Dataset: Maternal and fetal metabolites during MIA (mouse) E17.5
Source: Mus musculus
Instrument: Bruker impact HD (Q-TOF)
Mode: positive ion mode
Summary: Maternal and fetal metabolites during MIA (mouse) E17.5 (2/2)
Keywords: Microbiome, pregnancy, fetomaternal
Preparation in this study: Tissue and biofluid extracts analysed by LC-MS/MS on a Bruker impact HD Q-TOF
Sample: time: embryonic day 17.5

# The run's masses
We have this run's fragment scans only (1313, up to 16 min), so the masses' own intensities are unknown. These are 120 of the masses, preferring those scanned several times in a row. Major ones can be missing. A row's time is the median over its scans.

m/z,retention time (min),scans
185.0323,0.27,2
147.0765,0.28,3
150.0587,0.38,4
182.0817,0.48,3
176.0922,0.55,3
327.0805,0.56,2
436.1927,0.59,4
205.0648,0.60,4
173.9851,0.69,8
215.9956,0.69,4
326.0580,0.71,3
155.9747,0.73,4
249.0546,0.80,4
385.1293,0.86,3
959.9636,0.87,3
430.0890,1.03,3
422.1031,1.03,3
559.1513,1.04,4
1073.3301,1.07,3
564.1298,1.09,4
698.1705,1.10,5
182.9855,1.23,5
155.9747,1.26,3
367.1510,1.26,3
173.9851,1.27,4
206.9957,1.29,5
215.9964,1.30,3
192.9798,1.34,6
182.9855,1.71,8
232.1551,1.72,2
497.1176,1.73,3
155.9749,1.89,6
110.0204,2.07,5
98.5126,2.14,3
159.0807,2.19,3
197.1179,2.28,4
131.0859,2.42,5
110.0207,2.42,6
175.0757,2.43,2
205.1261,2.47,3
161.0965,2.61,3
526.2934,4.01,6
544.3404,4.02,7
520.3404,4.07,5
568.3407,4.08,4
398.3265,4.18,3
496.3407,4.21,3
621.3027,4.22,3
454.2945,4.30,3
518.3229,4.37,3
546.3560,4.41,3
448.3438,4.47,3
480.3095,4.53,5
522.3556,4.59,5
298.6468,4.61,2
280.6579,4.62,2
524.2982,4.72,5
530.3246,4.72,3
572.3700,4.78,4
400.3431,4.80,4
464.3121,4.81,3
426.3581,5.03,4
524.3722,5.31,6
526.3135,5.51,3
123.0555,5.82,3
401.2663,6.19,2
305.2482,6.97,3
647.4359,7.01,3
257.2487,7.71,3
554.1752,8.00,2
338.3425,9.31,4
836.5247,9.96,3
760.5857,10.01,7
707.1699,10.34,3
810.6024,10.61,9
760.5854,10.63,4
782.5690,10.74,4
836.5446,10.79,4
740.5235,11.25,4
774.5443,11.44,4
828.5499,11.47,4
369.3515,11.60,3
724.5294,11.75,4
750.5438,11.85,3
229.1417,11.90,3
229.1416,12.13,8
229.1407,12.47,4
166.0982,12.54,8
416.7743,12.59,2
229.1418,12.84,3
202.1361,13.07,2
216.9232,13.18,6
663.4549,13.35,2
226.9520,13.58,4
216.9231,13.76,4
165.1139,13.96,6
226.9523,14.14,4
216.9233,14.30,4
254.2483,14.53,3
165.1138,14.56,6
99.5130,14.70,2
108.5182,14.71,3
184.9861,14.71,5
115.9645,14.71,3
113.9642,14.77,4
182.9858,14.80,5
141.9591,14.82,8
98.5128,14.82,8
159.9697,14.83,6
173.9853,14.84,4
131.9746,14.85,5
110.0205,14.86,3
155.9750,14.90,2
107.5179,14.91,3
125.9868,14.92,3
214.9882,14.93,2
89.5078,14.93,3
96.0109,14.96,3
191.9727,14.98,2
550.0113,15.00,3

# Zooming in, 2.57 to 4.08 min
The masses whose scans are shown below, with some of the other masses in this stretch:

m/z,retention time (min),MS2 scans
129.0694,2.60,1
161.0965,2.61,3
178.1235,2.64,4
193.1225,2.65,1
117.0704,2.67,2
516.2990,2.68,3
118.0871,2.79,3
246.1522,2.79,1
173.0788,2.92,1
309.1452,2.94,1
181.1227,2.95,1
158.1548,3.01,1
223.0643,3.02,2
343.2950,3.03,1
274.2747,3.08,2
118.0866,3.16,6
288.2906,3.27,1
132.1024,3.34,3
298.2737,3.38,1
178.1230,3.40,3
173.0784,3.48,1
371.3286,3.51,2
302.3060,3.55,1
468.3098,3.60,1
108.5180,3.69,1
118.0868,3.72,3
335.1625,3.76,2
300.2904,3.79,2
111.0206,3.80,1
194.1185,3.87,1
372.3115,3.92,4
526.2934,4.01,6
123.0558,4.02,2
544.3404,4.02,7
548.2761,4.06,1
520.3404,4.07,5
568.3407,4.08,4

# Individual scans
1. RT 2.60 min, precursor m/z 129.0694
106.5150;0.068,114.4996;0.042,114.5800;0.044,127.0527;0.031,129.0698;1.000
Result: Ion formula probably C10H9+. Possibly formed in the source.

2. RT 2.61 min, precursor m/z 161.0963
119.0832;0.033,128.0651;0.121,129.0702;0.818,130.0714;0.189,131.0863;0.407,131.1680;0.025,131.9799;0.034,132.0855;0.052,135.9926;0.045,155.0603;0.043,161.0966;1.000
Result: Ion formula probably C11H13O+. This spectrum alone may not be enough to confirm it.
Peak assignments: 161.0966 = precursor; 131.0863 = C10H11+ loss of CH2O; 129.0702 = C10H9+ loss of CH4O

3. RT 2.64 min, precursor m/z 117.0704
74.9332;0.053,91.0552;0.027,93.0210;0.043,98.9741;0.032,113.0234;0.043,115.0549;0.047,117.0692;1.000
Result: Ion formula probably C9H9+. Possibly formed in the source.

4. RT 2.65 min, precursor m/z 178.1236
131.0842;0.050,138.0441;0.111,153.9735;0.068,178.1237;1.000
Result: Ion formula probably C11H16NO+. A better scan would help confirm this.

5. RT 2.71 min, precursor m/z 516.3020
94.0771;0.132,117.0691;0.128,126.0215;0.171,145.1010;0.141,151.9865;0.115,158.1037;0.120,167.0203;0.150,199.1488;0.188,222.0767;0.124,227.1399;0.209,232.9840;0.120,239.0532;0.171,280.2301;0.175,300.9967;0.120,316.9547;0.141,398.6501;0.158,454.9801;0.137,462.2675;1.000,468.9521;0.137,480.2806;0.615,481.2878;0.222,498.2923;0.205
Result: [M+H]+ of C26H45NO7S; probably Taurocholic acid, CC(CCC(=O)NCCS(=O)(=O)O)C1CCC2C3C(O)CC4CC(O)CCC4(C)C3CC(O)C12C or a near isomer.
Peak assignments: 498.2923 = C26H44NO6S+ loss of H2O; 480.2806 = C26H42NO5S+ loss of 2 H2O; 462.2675 = C26H40NO4S+ loss of 3 H2O; 222.0767 = C11H12NO4+; 199.1488 = C15H19+; 145.1010 = C11H13+; 126.0215 = C2H8NO3S+; 117.0691 = C9H9+
Possible structures for C26H45NO7S [M+H]+ (probability): Taurocholic acid, CC(CCC(=O)NCCS(=O)(=O)O)C1CCC2C3C(O)CC4CC(O)CCC4(C)C3CC(O)C12C: 17%; CC(CCC(=O)NCCS(=O)(=O)O)C1CCC2C3(O)CCC4CC(O)CCC4(C)C3CC(O)C12C: 5%; taurohyocholic acid, CC(CCC(=O)NCCS(=O)(=O)O)C1CCC2C3C(O)C(O)C4CC(O)CCC4(C)C3CCC12C: 4%; none of these: 74%

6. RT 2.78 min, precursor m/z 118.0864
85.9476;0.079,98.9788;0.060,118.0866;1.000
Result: Ion formula probably C5H12NO2+. Possibly formed in the source.

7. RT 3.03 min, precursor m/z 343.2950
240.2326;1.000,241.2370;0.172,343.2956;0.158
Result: The ion is C19H39N2O3+.
Peak assignments: 343.2956 = precursor; 240.2326 = C15H30NO+ loss of C4H9NO2

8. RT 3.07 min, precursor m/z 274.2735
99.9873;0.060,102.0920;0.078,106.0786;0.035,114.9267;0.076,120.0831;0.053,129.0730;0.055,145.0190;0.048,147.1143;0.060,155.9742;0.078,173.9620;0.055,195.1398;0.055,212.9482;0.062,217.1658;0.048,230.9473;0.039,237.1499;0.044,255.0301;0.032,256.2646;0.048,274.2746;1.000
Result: Ion formula probably C16H36NO2+. A better scan would help confirm this.

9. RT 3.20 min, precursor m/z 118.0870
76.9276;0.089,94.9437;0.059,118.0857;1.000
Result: Ion formula probably C5H12NO2+. A better scan would help confirm this.

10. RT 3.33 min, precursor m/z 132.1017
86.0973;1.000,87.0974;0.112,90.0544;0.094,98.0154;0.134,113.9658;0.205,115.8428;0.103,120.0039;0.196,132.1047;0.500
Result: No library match. Candidate ion formulas, none certain: C6H14NO2+, score 0.48. Precursor loses CH2O2 to 86.0973. By mass alone: 90.0544 C3H8NO2+, 86.0973 C5H12N+.

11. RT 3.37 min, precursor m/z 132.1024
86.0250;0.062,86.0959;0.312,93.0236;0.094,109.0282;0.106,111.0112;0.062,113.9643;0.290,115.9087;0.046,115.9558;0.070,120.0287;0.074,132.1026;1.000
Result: Likely formula C6H13NO2 ([M+H]+, ion C6H14NO2+).

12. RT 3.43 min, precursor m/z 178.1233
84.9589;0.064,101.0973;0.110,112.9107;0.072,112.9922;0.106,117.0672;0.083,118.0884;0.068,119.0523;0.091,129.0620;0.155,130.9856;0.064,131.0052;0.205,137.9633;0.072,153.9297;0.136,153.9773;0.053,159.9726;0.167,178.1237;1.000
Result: Ion formula probably C11H16NO+. A better scan would help confirm this.

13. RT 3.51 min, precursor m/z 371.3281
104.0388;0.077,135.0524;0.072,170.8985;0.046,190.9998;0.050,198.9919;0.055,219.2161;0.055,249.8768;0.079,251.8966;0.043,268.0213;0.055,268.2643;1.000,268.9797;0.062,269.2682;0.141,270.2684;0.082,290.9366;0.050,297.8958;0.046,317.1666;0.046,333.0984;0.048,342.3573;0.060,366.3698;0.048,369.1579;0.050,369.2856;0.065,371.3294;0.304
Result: Ion formula probably C21H43N2O3+. A better scan would help confirm this.
Peak assignments: 371.3294 = precursor; 268.2643 = C17H34NO+ loss of C4H9NO2

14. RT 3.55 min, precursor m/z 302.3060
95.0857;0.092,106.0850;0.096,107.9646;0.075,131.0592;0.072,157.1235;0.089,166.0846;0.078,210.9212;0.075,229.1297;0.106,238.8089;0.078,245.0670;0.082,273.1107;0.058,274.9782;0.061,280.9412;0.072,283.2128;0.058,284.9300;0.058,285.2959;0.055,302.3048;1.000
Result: Ion formula probably C18H40NO2+.

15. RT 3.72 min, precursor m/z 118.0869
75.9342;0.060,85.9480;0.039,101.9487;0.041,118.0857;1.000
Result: Ion formula probably C5H12NO2+.

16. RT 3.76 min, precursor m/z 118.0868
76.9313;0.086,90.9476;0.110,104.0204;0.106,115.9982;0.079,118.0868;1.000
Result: Ion formula probably C5H12NO2+.

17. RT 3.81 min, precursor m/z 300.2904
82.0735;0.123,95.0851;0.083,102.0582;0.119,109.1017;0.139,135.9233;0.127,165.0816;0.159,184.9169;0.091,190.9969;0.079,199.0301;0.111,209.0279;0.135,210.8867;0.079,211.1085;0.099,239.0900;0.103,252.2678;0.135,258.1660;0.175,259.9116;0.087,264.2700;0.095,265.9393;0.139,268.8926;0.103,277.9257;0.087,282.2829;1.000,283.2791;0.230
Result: Likely formula C18H37NO2 ([M+H]+, ion C18H38NO2+). Some main peaks are unassigned, so the spectrum may be mixed.

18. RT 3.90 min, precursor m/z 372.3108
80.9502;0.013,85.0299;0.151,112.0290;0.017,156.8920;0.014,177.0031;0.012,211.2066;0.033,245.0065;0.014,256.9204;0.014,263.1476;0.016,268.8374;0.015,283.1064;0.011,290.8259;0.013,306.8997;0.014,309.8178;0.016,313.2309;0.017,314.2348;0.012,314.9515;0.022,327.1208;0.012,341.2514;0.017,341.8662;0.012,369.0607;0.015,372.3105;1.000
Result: The ion is C21H42NO4+.

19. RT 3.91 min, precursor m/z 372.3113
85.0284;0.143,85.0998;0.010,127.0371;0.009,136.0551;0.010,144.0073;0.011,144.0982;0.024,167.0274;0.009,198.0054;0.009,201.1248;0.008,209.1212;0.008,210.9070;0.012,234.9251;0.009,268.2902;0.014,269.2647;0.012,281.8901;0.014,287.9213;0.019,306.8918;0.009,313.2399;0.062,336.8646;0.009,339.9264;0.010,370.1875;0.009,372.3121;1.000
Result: The ion is C21H42NO4+.
Peak assignments: 372.3121 = precursor; 313.2399 = C18H33O4+ loss of C3H9N; 85.0998 = C6H13+; 85.0284 = C4H5O2+

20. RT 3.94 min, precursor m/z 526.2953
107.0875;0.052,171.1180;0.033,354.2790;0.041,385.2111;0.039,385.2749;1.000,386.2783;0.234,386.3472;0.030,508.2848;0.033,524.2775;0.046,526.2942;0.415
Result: lysophosphatidylethanolamine; LPE 22:6; C27H44NO7P; [M+H]+.
Peak assignments: 526.2942 = precursor; 385.2749 = C25H37O3+ loss of C2H8NO4P

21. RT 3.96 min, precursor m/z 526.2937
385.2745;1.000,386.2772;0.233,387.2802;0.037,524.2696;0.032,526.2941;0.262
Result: Lipid: LPE 22:6 (C27H44NO7P, [M+H]+). Double-bond position and branching are not determined.
Peak assignments: 526.2941 = precursor; 385.2745 = C25H37O3+ loss of C2H8NO4P

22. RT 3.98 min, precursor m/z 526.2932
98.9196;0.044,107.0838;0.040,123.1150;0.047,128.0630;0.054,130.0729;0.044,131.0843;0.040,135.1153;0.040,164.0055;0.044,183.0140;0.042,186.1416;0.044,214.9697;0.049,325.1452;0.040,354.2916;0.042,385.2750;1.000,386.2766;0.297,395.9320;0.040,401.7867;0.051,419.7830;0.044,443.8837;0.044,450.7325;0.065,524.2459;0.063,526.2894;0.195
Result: Fragments are those of a lysophosphatidylethanolamine. Mass fits LPE 22:6, C27H44NO7P, as [M+H]+. The chain is known only by its carbons and double bonds.
Peak assignments: 526.2894 = precursor; 385.2750 = C25H37O3+ loss of C2H8NO4P; 131.0843 = C10H11+

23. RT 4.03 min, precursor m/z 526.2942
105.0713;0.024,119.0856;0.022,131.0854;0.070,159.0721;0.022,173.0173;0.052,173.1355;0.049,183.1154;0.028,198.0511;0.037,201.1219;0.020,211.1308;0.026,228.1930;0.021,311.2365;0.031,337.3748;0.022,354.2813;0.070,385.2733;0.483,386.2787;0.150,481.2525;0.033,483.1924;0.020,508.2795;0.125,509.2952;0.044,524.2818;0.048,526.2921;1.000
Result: Level 3: LPE 22:6 | C27H44NO7P | [M+H]+.
Peak assignments: 526.2921 = precursor; 508.2795 = C27H43NO6P+ loss of H2O; 385.2733 = C25H37O3+ loss of C2H8NO4P; 354.2813 = C24H36NO+ loss of C3H9O6P; 198.0511 = C5H13NO5P+; 131.0854 = C10H11+; 119.0856 = C9H11+

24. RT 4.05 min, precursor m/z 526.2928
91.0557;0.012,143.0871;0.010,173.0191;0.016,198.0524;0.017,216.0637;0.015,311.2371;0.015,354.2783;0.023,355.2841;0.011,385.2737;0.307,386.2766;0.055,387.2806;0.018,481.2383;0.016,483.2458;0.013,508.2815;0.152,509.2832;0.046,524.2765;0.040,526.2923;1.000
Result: Lipid: LPE 22:6 (C27H44NO7P, [M+H]+).
Peak assignments: 526.2923 = precursor; 508.2815 = C27H43NO6P+ loss of H2O; 481.2383 = C25H38O7P+ loss of C2H7N; 385.2737 = C25H37O3+ loss of C2H8NO4P; 198.0524 = C5H13NO5P+

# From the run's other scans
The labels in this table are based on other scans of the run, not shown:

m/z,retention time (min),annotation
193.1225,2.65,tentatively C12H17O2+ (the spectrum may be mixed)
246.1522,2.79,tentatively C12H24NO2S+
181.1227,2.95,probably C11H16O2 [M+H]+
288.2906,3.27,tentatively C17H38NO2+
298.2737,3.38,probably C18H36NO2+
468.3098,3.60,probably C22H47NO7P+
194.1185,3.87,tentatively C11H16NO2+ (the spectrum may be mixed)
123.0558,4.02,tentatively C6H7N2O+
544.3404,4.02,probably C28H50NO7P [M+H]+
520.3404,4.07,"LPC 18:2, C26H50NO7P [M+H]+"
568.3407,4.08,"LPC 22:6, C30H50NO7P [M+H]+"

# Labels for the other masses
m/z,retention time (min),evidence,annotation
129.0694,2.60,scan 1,tentatively C10H9+
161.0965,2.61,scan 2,tentatively C11H13O+
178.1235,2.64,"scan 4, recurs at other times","tentatively C11H16NO+ (perhaps background, or a peak's tail)"
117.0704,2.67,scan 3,tentatively C9H9+
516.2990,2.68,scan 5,"likely Taurocholic acid or an isomer, C26H45NO7S [M+H]+"
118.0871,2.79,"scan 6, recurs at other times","tentatively C5H12NO2+ (perhaps background, or a peak's tail)"
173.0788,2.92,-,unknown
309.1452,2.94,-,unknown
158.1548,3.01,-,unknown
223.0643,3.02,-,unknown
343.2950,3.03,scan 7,C19H39N2O3+
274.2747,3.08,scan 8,tentatively C16H36NO2+
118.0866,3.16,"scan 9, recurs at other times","tentatively C5H12NO2+ (perhaps background, or a peak's tail)"
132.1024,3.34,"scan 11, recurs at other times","probably C6H13NO2 [M+H]+ (perhaps background, or a peak's tail)"
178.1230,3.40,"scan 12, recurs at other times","tentatively C11H16NO+ (perhaps background, or a peak's tail)"
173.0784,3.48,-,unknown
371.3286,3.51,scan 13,tentatively C21H43N2O3+
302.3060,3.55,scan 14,tentatively C18H40NO2+
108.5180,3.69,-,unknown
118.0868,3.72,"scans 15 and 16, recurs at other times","tentatively C5H12NO2+ (perhaps background, or a peak's tail)"
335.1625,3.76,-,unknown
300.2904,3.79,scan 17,probably C18H37NO2 [M+H]+ (the spectrum may be mixed)
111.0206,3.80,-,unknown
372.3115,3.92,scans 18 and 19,probably C21H42NO4+
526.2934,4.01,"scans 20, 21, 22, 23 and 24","LPE 22:6, C27H44NO7P [M+H]+"
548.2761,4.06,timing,probably [M+Na]+ of the molecule that gives 526.2934 (LPE 22:6)

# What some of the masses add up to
- At 4.01 min, 2 masses probably come from one molecule, LPE 22:6 (C27H44NO7P): 526.2934 [M+H]+ and 548.2761 [M+Na]+.